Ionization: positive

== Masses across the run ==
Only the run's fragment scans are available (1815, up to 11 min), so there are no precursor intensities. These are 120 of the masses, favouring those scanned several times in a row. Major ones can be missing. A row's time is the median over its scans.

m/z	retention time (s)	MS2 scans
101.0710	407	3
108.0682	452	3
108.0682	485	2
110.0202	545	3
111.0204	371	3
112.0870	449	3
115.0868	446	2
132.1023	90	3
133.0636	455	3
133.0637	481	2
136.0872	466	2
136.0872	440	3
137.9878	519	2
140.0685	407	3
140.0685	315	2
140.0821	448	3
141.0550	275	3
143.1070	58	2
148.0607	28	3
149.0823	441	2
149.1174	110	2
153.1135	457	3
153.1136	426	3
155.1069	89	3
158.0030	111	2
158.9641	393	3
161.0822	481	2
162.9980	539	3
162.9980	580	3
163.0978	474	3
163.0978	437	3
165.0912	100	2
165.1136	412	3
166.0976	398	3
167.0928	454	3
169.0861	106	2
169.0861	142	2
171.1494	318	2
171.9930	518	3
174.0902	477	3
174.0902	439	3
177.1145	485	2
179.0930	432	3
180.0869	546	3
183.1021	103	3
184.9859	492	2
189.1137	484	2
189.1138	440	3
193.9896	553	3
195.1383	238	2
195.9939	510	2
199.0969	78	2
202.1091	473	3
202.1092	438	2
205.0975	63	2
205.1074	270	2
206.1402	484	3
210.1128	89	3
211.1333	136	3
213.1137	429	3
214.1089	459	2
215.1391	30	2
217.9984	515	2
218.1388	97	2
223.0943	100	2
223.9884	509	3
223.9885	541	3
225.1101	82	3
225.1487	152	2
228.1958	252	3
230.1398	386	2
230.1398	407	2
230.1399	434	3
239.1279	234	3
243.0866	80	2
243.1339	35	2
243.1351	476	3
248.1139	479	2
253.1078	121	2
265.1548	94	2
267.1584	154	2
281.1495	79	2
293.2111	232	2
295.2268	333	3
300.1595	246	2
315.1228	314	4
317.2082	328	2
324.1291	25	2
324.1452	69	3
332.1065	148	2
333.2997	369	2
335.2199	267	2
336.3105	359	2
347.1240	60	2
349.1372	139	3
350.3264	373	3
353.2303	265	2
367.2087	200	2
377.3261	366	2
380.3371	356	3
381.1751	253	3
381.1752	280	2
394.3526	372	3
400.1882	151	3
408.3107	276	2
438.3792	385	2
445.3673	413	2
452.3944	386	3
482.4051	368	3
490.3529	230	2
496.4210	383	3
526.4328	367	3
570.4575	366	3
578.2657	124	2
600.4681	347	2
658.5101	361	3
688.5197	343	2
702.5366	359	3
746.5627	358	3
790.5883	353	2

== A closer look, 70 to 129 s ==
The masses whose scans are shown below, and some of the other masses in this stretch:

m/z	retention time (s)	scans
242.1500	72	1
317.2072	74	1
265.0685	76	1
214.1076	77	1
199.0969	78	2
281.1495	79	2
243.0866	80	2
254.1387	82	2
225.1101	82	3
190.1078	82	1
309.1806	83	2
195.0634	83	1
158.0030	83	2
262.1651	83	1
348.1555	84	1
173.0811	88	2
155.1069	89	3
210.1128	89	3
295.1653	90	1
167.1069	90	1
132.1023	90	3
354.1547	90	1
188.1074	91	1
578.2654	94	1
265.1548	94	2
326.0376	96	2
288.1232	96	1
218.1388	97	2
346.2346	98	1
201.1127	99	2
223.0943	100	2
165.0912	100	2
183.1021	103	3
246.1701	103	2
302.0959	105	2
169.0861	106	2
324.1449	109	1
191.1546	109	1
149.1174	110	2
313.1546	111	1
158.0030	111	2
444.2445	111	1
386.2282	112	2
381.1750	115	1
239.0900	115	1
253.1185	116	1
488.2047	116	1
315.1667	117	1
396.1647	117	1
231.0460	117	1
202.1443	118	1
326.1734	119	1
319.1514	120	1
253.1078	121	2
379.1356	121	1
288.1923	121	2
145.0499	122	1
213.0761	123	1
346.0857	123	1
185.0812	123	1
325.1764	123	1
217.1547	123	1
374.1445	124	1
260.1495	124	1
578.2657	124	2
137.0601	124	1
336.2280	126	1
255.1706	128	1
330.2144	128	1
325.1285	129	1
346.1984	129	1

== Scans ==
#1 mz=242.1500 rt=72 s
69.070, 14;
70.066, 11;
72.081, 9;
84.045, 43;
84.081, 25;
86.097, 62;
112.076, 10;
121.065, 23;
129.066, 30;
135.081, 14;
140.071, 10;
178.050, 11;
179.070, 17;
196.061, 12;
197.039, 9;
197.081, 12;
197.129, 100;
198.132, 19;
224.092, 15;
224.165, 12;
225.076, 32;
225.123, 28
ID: Likely formula C11H19N3O3 ([M+H]+, ion C11H20N3O3+). Class: Carboxylic acids and derivatives.
Assigned peaks:
- 69.070: C5H9+
- 70.066: C4H8N+
- 72.081: C4H10N+
- 84.045: C4H6NO+
- 84.081: C5H10N+
- 86.097: C5H12N+
- 112.076: C6H10NO+
- 121.065: C8H9O+
- 129.066: C5H9N2O2+
- 135.081: C9H11O+
- 140.071: C7H10NO2+
- 197.129: C10H17N2O2+
- 225.123: C11H17N2O3+
Structure candidates for C11H19N3O3 [M+H]+, most likely first:
- CC(C)CC1NC(=O)C(CCC(N)=O)NC1=O (0.31)
- CC(C)CC(NC(=O)C1CCC(=O)N1)C(N)=O (0.06)
- CCCCC(NC(=O)C1CCC(=O)N1)C(N)=O (0.05)
- 2-amino-N-(2,6-dioxopiperidin-3-yl)hexanamide, CCCCC(N)C(=O)NC1CCC(=O)NC1=O (0.03)
- something else (0.55)

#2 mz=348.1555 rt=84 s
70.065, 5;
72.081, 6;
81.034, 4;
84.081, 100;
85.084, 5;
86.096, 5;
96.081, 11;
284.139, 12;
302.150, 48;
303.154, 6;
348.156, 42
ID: Ion formula probably C17H22N3O5+. Another ion of the same compound would help confirm this.
Assigned peaks:
- 70.065: C4H8N+
- 72.081: C4H10N+
- 81.034: C5H5O+
- 84.081: C5H10N+
- 86.096: C5H12N+
- 96.081: C6H10N+
- 284.139: C16H18N3O2+
- 302.150: C16H20N3O3+
- 348.156: C17H22N3O5+ (precursor)

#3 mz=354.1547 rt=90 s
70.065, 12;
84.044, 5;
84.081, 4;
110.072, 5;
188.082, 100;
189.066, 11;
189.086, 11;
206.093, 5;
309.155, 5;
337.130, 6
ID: By mass alone: 110.072 C5H8N3+, 70.065 C4H8N+.

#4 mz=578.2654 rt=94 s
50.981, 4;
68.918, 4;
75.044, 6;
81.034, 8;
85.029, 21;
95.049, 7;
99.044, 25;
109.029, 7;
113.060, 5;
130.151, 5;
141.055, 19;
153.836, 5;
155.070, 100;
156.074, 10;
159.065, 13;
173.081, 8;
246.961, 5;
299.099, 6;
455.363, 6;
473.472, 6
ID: Likely formula C22H40O16 ([M+NH4]+, ion C22H44NO16+). Class: Organooxygen compounds.
Assigned peaks:
- 75.044: C3H7O2+
- 81.034: C5H5O+
- 85.029: C4H5O2+
- 95.049: C6H7O+
- 99.044: C5H7O2+
- 109.029: C6H5O2+
- 113.060: C6H9O2+
- 141.055: C7H9O3+
- 155.070: C8H11O3+
- 159.065: C7H11O4+
- 173.081: C8H13O4+
Structure candidates for C22H40O16 [M+NH4]+, most likely first:
- OCC1OC(COCC2C(CO)OC(COCC3C(CO)OC(O)C(O)C3O)C(O)C2O)C(O)C(O)C1O (0.15)
- something else (0.85)

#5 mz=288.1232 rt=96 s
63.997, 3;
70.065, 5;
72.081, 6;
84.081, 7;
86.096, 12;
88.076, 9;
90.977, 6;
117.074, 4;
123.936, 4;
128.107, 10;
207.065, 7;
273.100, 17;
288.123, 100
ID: Ion formula probably C16H18NO4+.
Assigned peaks:
- 70.065: C4H8N+
- 72.081: C4H10N+
- 84.081: C5H10N+
- 86.096: C5H12N+
- 88.076: C4H10NO+
- 207.065: C11H11O4+
- 273.100: C15H15NO4+•
- 288.123: C16H18NO4+ (precursor)

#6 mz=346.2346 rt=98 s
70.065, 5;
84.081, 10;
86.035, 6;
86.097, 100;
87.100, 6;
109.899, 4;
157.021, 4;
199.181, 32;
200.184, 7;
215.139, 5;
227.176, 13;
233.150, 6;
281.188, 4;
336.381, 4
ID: Likely formula C16H31N3O5 ([M+H]+, ion C16H32N3O5+). Class: Polypeptides.
Assigned peaks:
- 70.065: C4H8N+
- 84.081: C5H10N+
- 86.097: C5H12N+
- 199.181: C11H23N2O+
- 215.139: C10H19N2O3+
- 227.176: C12H23N2O2+
- 233.150: C10H21N2O4+

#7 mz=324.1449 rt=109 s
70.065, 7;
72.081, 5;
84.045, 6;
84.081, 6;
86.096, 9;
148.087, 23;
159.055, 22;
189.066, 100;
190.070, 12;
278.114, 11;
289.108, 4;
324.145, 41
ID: [M+H]+ of C17H17N5O2; a weak lead is Cn1c(CNc2ccc(C(=N)N)cc2)nc2cc(C(=O)O)ccc21 or something close to it.
Assigned peaks:
- 70.065: C4H8N+
- 72.081: C4H10N+
- 84.045: C4H6NO+
- 84.081: C5H10N+
- 86.096: C5H12N+
- 148.087: C8H10N3+
- 159.055: C9H7N2O+
- 189.066: C10H9N2O2+
- 324.145: C17H18N5O2+ (precursor)
Structure candidates for C17H17N5O2 [M+H]+, most likely first:
- Cn1c(CNc2ccc(C(=N)N)cc2)nc2cc(C(=O)O)ccc21 (0.31)
- something else (0.69)

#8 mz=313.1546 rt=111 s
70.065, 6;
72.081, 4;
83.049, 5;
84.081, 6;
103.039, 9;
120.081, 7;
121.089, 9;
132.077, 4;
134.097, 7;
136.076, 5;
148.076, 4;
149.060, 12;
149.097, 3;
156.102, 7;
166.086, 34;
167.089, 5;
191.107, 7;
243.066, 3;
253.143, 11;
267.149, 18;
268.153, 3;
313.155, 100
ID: Likely formula C18H20N2O3 ([M+H]+, ion C18H21N2O3+).
Assigned peaks:
- 70.065: C4H8N+
- 72.081: C4H10N+
- 83.049: C5H7O+
- 84.081: C5H10N+
- 103.039: C4H7O3+
- 120.081: C8H10N+
- 121.089: C8H11N+•
- 134.097: C9H12N+
- 136.076: C8H10NO+
- 148.076: C9H10NO+
- 149.060: C9H9O2+
- 149.097: C10H13O+
- 156.102: C8H14NO2+
- 166.086: C9H12NO2+
- 191.107: C12H15O2+
- 267.149: C17H19N2O+
- 313.155: C18H21N2O3+ (precursor)

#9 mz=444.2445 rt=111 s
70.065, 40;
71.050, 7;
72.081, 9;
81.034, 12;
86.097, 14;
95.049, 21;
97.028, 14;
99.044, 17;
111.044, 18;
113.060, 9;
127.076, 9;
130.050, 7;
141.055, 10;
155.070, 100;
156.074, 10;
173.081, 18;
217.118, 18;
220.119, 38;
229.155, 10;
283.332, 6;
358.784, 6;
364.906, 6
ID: Composition C18H38NO11+; not identified further.
Assigned peaks:
- 71.050: C4H7O+
- 81.034: C5H5O+
- 95.049: C6H7O+
- 97.028: C5H5O2+
- 99.044: C5H7O2+
- 111.044: C6H7O2+
- 113.060: C6H9O2+
- 127.076: C7H11O2+
- 141.055: C7H9O3+
- 155.070: C8H11O3+
- 173.081: C8H13O4+

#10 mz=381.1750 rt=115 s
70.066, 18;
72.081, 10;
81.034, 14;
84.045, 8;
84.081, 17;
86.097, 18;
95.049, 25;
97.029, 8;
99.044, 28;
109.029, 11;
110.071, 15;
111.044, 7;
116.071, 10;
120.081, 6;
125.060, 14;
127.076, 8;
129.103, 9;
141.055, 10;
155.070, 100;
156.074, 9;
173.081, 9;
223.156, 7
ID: By mass alone: 173.081 C8H13O4+, 155.070 C8H11O3+, 141.055 C7H9O3+, 129.103 C6H13N2O+, 127.076 C7H11O2+, 125.060 C7H9O2+, 120.081 C8H10N+, 116.071 C5H10NO2+, 111.044 C6H7O2+, 110.071 C5H8N3+, 109.029 C6H5O2+, 99.044 C5H7O2+, 97.029 C5H5O2+, 95.049 C6H7O+, 86.097 C5H12N+, 84.081 C5H10N+, 84.045 C4H6NO+, 81.034 C5H5O+, 72.081 C4H10N+, 70.066 C4H8N+. Possible markers: 110.071 (histidine immonium), 86.097 (leucine or isoleucine immonium), 84.081 (lysine or pipecolate immonium).

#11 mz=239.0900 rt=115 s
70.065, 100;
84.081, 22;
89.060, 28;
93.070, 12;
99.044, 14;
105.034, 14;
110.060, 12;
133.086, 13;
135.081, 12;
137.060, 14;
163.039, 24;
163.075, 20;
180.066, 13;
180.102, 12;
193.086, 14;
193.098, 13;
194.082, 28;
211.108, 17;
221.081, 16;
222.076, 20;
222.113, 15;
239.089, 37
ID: Candidate ion formulas, none certain: C6H16N4O4P+, score 0.31. Losses from the precursor: CH2O2 to 193.086. By mass alone: 137.060 C8H9O2+, 135.081 C9H11O+, 133.086 C6H13O3+, 110.060 C6H8NO+, 99.044 C5H7O2+, 93.070 C7H9+, 89.060 C4H9O2+, 84.081 C5H10N+, 70.065 C4H8N+. Possible markers: 89.060 (polyethylene glycol unit), 84.081 (lysine or pipecolate immonium), 70.065 (proline immonium).

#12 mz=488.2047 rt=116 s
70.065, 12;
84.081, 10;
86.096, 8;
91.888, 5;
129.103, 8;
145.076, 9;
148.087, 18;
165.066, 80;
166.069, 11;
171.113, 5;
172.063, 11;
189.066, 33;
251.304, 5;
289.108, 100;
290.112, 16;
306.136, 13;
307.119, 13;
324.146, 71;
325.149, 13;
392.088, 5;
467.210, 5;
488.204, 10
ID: By mass alone: 171.113 C8H15N2O2+, 148.087 C8H10N3+, 145.076 C9H9N2+, 129.103 C6H13N2O+, 86.096 C5H12N+, 84.081 C5H10N+, 70.065 C4H8N+.

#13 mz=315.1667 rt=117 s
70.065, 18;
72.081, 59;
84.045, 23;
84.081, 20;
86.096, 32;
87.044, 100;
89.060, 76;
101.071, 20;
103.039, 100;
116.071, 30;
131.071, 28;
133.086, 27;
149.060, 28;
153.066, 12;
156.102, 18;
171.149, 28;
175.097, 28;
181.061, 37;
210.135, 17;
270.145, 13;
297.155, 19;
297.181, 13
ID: Ion formula probably C13H23N4O5+.
Assigned peaks:
- 70.065: C4H8N+
- 72.081: C4H10N+
- 84.045: C4H6NO+
- 84.081: C5H10N+
- 86.096: C5H12N+
- 87.044: C4H7O2+
- 89.060: C4H9O2+
- 101.071: C4H9N2O+
- 103.039: C4H7O3+
- 116.071: C5H10NO2+
- 131.071: C6H11O3+
- 133.086: C6H13O3+
- 149.060: C9H9O2+
- 153.066: C7H9N2O2+
- 156.102: C8H14NO2+
- 171.149: C9H19N2O+
- 175.097: C8H15O4+
- 181.061: C8H9N2O3+
- 270.145: C12H20N3O4+

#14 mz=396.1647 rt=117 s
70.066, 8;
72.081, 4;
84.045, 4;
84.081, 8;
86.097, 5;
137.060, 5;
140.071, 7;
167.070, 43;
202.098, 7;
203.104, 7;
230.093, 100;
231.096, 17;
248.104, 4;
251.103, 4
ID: By mass alone: 167.070 C9H11O3+, 140.071 C7H10NO2+, 137.060 C8H9O2+, 86.097 C5H12N+, 84.081 C5H10N+, 70.066 C4H8N+.

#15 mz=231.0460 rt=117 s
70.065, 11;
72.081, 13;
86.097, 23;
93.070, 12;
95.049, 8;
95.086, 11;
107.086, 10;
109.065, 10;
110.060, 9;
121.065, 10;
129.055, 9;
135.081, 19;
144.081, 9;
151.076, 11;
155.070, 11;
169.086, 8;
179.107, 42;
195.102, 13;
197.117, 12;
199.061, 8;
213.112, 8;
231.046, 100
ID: By mass alone: 129.055 C6H9O3+, 93.070 C7H9+.

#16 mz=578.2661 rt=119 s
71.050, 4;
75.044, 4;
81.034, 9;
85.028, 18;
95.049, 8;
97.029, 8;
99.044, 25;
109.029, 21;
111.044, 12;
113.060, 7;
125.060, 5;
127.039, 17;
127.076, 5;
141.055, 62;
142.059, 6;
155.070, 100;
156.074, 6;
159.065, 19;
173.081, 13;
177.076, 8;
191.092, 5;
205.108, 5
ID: Likely formula C22H40O16 ([M+NH4]+, ion C22H44NO16+). Class: Organooxygen compounds.
Assigned peaks:
- 71.050: C4H7O+
- 75.044: C3H7O2+
- 81.034: C5H5O+
- 85.028: C4H5O2+
- 95.049: C6H7O+
- 97.029: C5H5O2+
- 99.044: C5H7O2+
- 109.029: C6H5O2+
- 111.044: C6H7O2+
- 113.060: C6H9O2+
- 125.060: C7H9O2+
- 127.039: C6H7O3+
- 127.076: C7H11O2+
- 141.055: C7H9O3+
- 155.070: C8H11O3+
- 159.065: C7H11O4+
- 173.081: C8H13O4+
- 177.076: C7H13O5+
- 191.092: C8H15O5+
- 205.108: C9H17O5+
Structure candidates for C22H40O16 [M+NH4]+, most likely first:
- OCC1OC(COCC2C(CO)OC(COCC3C(CO)OC(O)C(O)C3O)C(O)C2O)C(O)C(O)C1O (0.15)
- something else (0.85)

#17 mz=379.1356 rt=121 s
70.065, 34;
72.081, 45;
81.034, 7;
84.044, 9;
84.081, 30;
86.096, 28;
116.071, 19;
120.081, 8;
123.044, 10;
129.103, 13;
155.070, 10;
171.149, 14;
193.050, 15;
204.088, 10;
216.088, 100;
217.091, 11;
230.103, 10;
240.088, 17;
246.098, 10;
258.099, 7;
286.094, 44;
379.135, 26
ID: Likely formula C15H18N6O6 ([M+H]+, ion C15H19N6O6+). This scan alone may not settle the call.
Assigned peaks:
- 70.065: C4H8N+
- 72.081: C4H10N+
- 81.034: C5H5O+
- 84.044: C4H6NO+
- 84.081: C5H10N+
- 86.096: C5H12N+
- 116.071: C5H10NO2+
- 120.081: C8H10N+
- 123.044: C7H7O2+
- 129.103: C6H13N2O+
- 155.070: C8H11O3+
- 204.088: C9H10N5O+
- 216.088: C10H10N5O+
- 240.088: C12H10N5O+
- 258.099: C12H12N5O2+
- 286.094: C13H12N5O3+
- 379.135: C15H19N6O6+ (precursor)
Structure candidates for C15H18N6O6 [M+H]+, most likely first:
- COC(=O)NC(C(=O)O)C(O)Cc1c(C)nc2n(C)c3nc[nH]c3c(=O)n12 (in silico) (0.16)
- something else (0.84)

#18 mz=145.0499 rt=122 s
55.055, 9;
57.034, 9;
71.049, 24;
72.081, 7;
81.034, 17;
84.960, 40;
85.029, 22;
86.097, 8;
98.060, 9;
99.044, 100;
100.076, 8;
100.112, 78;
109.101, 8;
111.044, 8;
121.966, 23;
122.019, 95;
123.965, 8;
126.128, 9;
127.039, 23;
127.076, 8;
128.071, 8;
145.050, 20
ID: Composition C6H9O4+; not identified further. Much of the strong signal is not assigned to this ion.

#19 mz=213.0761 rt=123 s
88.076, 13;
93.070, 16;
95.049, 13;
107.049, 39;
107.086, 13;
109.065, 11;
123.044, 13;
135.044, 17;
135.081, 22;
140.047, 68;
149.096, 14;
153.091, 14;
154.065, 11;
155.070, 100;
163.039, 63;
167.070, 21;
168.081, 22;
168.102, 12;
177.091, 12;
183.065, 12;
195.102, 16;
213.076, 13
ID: Tentatively Danielone, COc1cc(C(=O)CO)cc(OC)c1O (C10H12O5, [M+H]+).
Assigned peaks:
- 93.070: C7H9+
- 95.049: C6H7O+
- 107.049: C7H7O+
- 107.086: C8H11+
- 109.065: C7H9O+
- 123.044: C7H7O2+
- 135.044: C8H7O2+
- 135.081: C9H11O+
- 140.047: C7H8O3+•
- 155.070: C8H11O3+
- 163.039: C9H7O3+
- 167.070: C9H11O3+
- 183.065: C9H11O4+
- 213.076: C10H13O5+ (precursor)
Structure candidates for C10H12O5 [M+H]+, most likely first:
- Danielone, COc1cc(C(=O)CO)cc(OC)c1O (0.52)
- something else (0.48)

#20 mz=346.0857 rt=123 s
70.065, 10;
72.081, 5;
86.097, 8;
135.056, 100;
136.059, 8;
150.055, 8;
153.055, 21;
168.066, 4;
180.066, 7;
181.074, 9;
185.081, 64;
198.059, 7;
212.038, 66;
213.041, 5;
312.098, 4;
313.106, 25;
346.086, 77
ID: Likely formula C16H15N3O4S ([M+H]+, ion C16H16N3O4S+). Class: Benzimidazoles.
Assigned peaks:
- 70.065: C4H8N+
- 72.081: C4H10N+
- 135.056: C7H7N2O+
- 150.055: C8H8NO2+
- 153.055: C8H9O3+
- 168.066: C8H10NO3+
- 180.066: C9H10NO3+
- 198.059: C9H12NO2S+
- 212.038: C9H10NO3S+
- 312.098: C16H14N3O4+
- 313.106: C16H15N3O4+•
- 346.086: C16H16N3O4S+ (precursor)

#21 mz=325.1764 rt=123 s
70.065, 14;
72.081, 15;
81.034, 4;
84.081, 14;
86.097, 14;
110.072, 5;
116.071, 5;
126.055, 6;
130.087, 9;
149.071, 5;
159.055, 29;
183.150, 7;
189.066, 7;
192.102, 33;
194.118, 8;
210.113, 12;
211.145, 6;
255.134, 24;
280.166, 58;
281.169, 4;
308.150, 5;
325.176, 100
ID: Ion formula probably C16H25N2O5+. This scan alone may not settle the call.
Assigned peaks:
- 70.065: C4H8N+
- 72.081: C4H10N+
- 81.034: C5H5O+
- 84.081: C5H10N+
- 86.097: C5H12N+
- 116.071: C5H10NO2+
- 126.055: C6H8NO2+
- 130.087: C6H12NO2+
- 149.071: C8H9N2O+
- 159.055: C9H7N2O+
- 183.150: C10H19N2O+
- 192.102: C11H14NO2+
- 194.118: C11H16NO2+
- 210.113: C11H16NO3+
- 211.145: C11H19N2O2+
- 255.134: C12H19N2O4+
- 308.150: C16H22NO5+
- 325.176: C16H25N2O5+ (precursor)

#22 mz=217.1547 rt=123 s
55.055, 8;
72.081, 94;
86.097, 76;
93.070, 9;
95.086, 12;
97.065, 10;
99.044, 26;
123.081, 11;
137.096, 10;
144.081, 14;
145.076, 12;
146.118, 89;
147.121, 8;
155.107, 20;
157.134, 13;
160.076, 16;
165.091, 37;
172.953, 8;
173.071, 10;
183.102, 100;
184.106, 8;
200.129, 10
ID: Likely formula C10H20N2O3 ([M+H]+, ion C10H21N2O3+). Class: Carboxylic acids and derivatives.
Assigned peaks:
- 55.055: C4H7+
- 72.081: C4H10N+
- 86.097: C5H12N+
- 93.070: C7H9+
- 95.086: C7H11+
- 97.065: C6H9O+
- 99.044: C5H7O2+
- 123.081: C8H11O+
- 137.096: C9H13O+
- 146.118: C7H16NO2+
- 155.107: C9H15O2+
- 157.134: C8H17N2O+
- 200.129: C10H18NO3+

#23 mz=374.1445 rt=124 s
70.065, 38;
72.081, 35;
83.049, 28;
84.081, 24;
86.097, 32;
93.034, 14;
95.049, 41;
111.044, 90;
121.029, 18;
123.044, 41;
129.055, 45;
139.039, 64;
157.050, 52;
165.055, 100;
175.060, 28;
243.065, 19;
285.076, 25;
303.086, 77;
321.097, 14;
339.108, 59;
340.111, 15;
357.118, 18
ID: Composition C16H24NO9+; not identified further.
Assigned peaks:
- 83.049: C5H7O+
- 93.034: C6H5O+
- 95.049: C6H7O+
- 111.044: C6H7O2+
- 121.029: C7H5O2+
- 123.044: C7H7O2+
- 129.055: C6H9O3+
- 139.039: C7H7O3+
- 157.050: C7H9O4+
- 165.055: C9H9O3+
- 175.060: C7H11O5+
- 243.065: C14H11O4+
- 285.076: C16H13O5+
- 303.086: C16H15O6+
- 321.097: C16H17O7+
- 339.108: C16H19O8+
- 357.118: C16H21O9+

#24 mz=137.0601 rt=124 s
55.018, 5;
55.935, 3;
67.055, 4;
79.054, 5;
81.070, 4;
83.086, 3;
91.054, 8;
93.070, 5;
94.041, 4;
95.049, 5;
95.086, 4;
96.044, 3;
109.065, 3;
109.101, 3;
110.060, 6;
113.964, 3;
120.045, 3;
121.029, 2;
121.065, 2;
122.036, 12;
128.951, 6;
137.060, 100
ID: Composition C8H9O2+; not identified further.

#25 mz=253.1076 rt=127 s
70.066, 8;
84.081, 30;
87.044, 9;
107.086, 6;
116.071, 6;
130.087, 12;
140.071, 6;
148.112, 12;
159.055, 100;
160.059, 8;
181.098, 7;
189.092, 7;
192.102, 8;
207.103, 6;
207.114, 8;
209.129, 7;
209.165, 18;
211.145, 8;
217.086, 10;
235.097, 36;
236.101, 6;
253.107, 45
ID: Losses from the precursor: H2O to 235.097, 2 H2O to 217.086. By mass alone: 148.112 C10H14N+, 130.087 C6H12NO2+, 116.071 C5H10NO2+, 107.086 C8H11+, 87.044 C4H7O2+, 84.081 C5H10N+, 70.066 C4H8N+. Possible markers: 84.081 (lysine or pipecolate immonium).

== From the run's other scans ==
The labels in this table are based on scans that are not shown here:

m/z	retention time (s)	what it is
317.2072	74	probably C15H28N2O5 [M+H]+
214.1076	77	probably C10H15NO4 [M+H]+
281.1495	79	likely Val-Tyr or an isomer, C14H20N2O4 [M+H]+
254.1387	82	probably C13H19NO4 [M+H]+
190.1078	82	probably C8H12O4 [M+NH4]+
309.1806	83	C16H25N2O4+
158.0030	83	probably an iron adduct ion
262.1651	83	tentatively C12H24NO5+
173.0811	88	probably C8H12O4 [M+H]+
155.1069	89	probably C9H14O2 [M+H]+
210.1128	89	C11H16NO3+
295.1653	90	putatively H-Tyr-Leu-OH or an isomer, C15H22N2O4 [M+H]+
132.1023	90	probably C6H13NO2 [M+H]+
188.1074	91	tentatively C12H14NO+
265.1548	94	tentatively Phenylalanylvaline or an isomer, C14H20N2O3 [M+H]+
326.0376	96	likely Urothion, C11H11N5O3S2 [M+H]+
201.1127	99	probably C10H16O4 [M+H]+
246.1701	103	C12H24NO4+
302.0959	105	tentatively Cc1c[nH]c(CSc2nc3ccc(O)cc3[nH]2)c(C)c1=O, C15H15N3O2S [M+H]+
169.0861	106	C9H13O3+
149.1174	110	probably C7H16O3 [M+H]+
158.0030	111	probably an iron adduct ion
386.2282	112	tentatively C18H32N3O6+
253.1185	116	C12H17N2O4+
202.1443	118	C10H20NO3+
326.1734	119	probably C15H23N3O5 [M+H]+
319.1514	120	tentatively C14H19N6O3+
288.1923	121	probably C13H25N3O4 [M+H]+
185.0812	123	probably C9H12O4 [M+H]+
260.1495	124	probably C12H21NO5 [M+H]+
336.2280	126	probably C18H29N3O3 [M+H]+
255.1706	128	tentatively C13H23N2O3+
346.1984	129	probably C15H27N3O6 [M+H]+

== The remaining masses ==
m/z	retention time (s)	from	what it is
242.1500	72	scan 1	probably C11H19N3O3 [M+H]+
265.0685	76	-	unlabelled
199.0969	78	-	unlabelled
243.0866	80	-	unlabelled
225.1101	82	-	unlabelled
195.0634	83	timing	probably [M+Na]+ of the molecule that gives 173.0811 (C8H12O4)
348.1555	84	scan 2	tentatively C17H22N3O5+
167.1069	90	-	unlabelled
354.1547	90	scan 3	unlabelled
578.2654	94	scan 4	probably C22H40O16 [M+NH4]+
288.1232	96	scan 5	tentatively C16H18NO4+
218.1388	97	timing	probably [M+NH4]+ of the molecule that gives 201.1127 (C10H16O4)
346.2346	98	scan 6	probably C16H31N3O5 [M+H]+
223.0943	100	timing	probably [M+Na]+ of the molecule that gives 201.1127 (C10H16O4)
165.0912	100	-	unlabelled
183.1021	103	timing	probably [M+H-H2O]+ of the molecule that gives 201.1127 (C10H16O4)
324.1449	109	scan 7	tentatively Cn1c(CNc2ccc(C(=N)N)cc2)nc2cc(C(=O)O)ccc21 or an isomer, C17H17N5O2 [M+H]+
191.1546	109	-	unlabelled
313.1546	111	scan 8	probably C18H20N2O3 [M+H]+
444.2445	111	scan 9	C18H38NO11+
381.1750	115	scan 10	unlabelled
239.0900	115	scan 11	unlabelled
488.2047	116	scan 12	unlabelled
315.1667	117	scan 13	tentatively C13H23N4O5+
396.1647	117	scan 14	unlabelled
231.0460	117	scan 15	unlabelled
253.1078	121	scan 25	unlabelled
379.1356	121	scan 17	probably C15H18N6O6 [M+H]+
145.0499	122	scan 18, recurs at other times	probably C6H9O4+ (the spectrum may be mixed) (perhaps background, or a peak's tail)
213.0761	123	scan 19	tentatively Danielone, C10H12O5 [M+H]+
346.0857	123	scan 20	probably C16H15N3O4S [M+H]+
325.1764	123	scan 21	tentatively C16H25N2O5+
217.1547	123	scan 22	probably C10H20N2O3 [M+H]+
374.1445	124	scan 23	C16H24NO9+
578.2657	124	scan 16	probably C22H40O16 [M+NH4]+
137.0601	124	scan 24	probably C8H9O2+
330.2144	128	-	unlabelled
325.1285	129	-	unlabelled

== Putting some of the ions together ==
- At 88 s, 2 masses probably come from one molecule, C8H12O4: 173.0811 [M+H]+ and 195.0634 [M+Na]+.
- At 99 s, 4 masses probably come from one molecule, C10H16O4: 201.1127 [M+H]+, 223.0943 [M+Na]+, 218.1388 [M+NH4]+ and 183.1021 [M+H-H2O]+.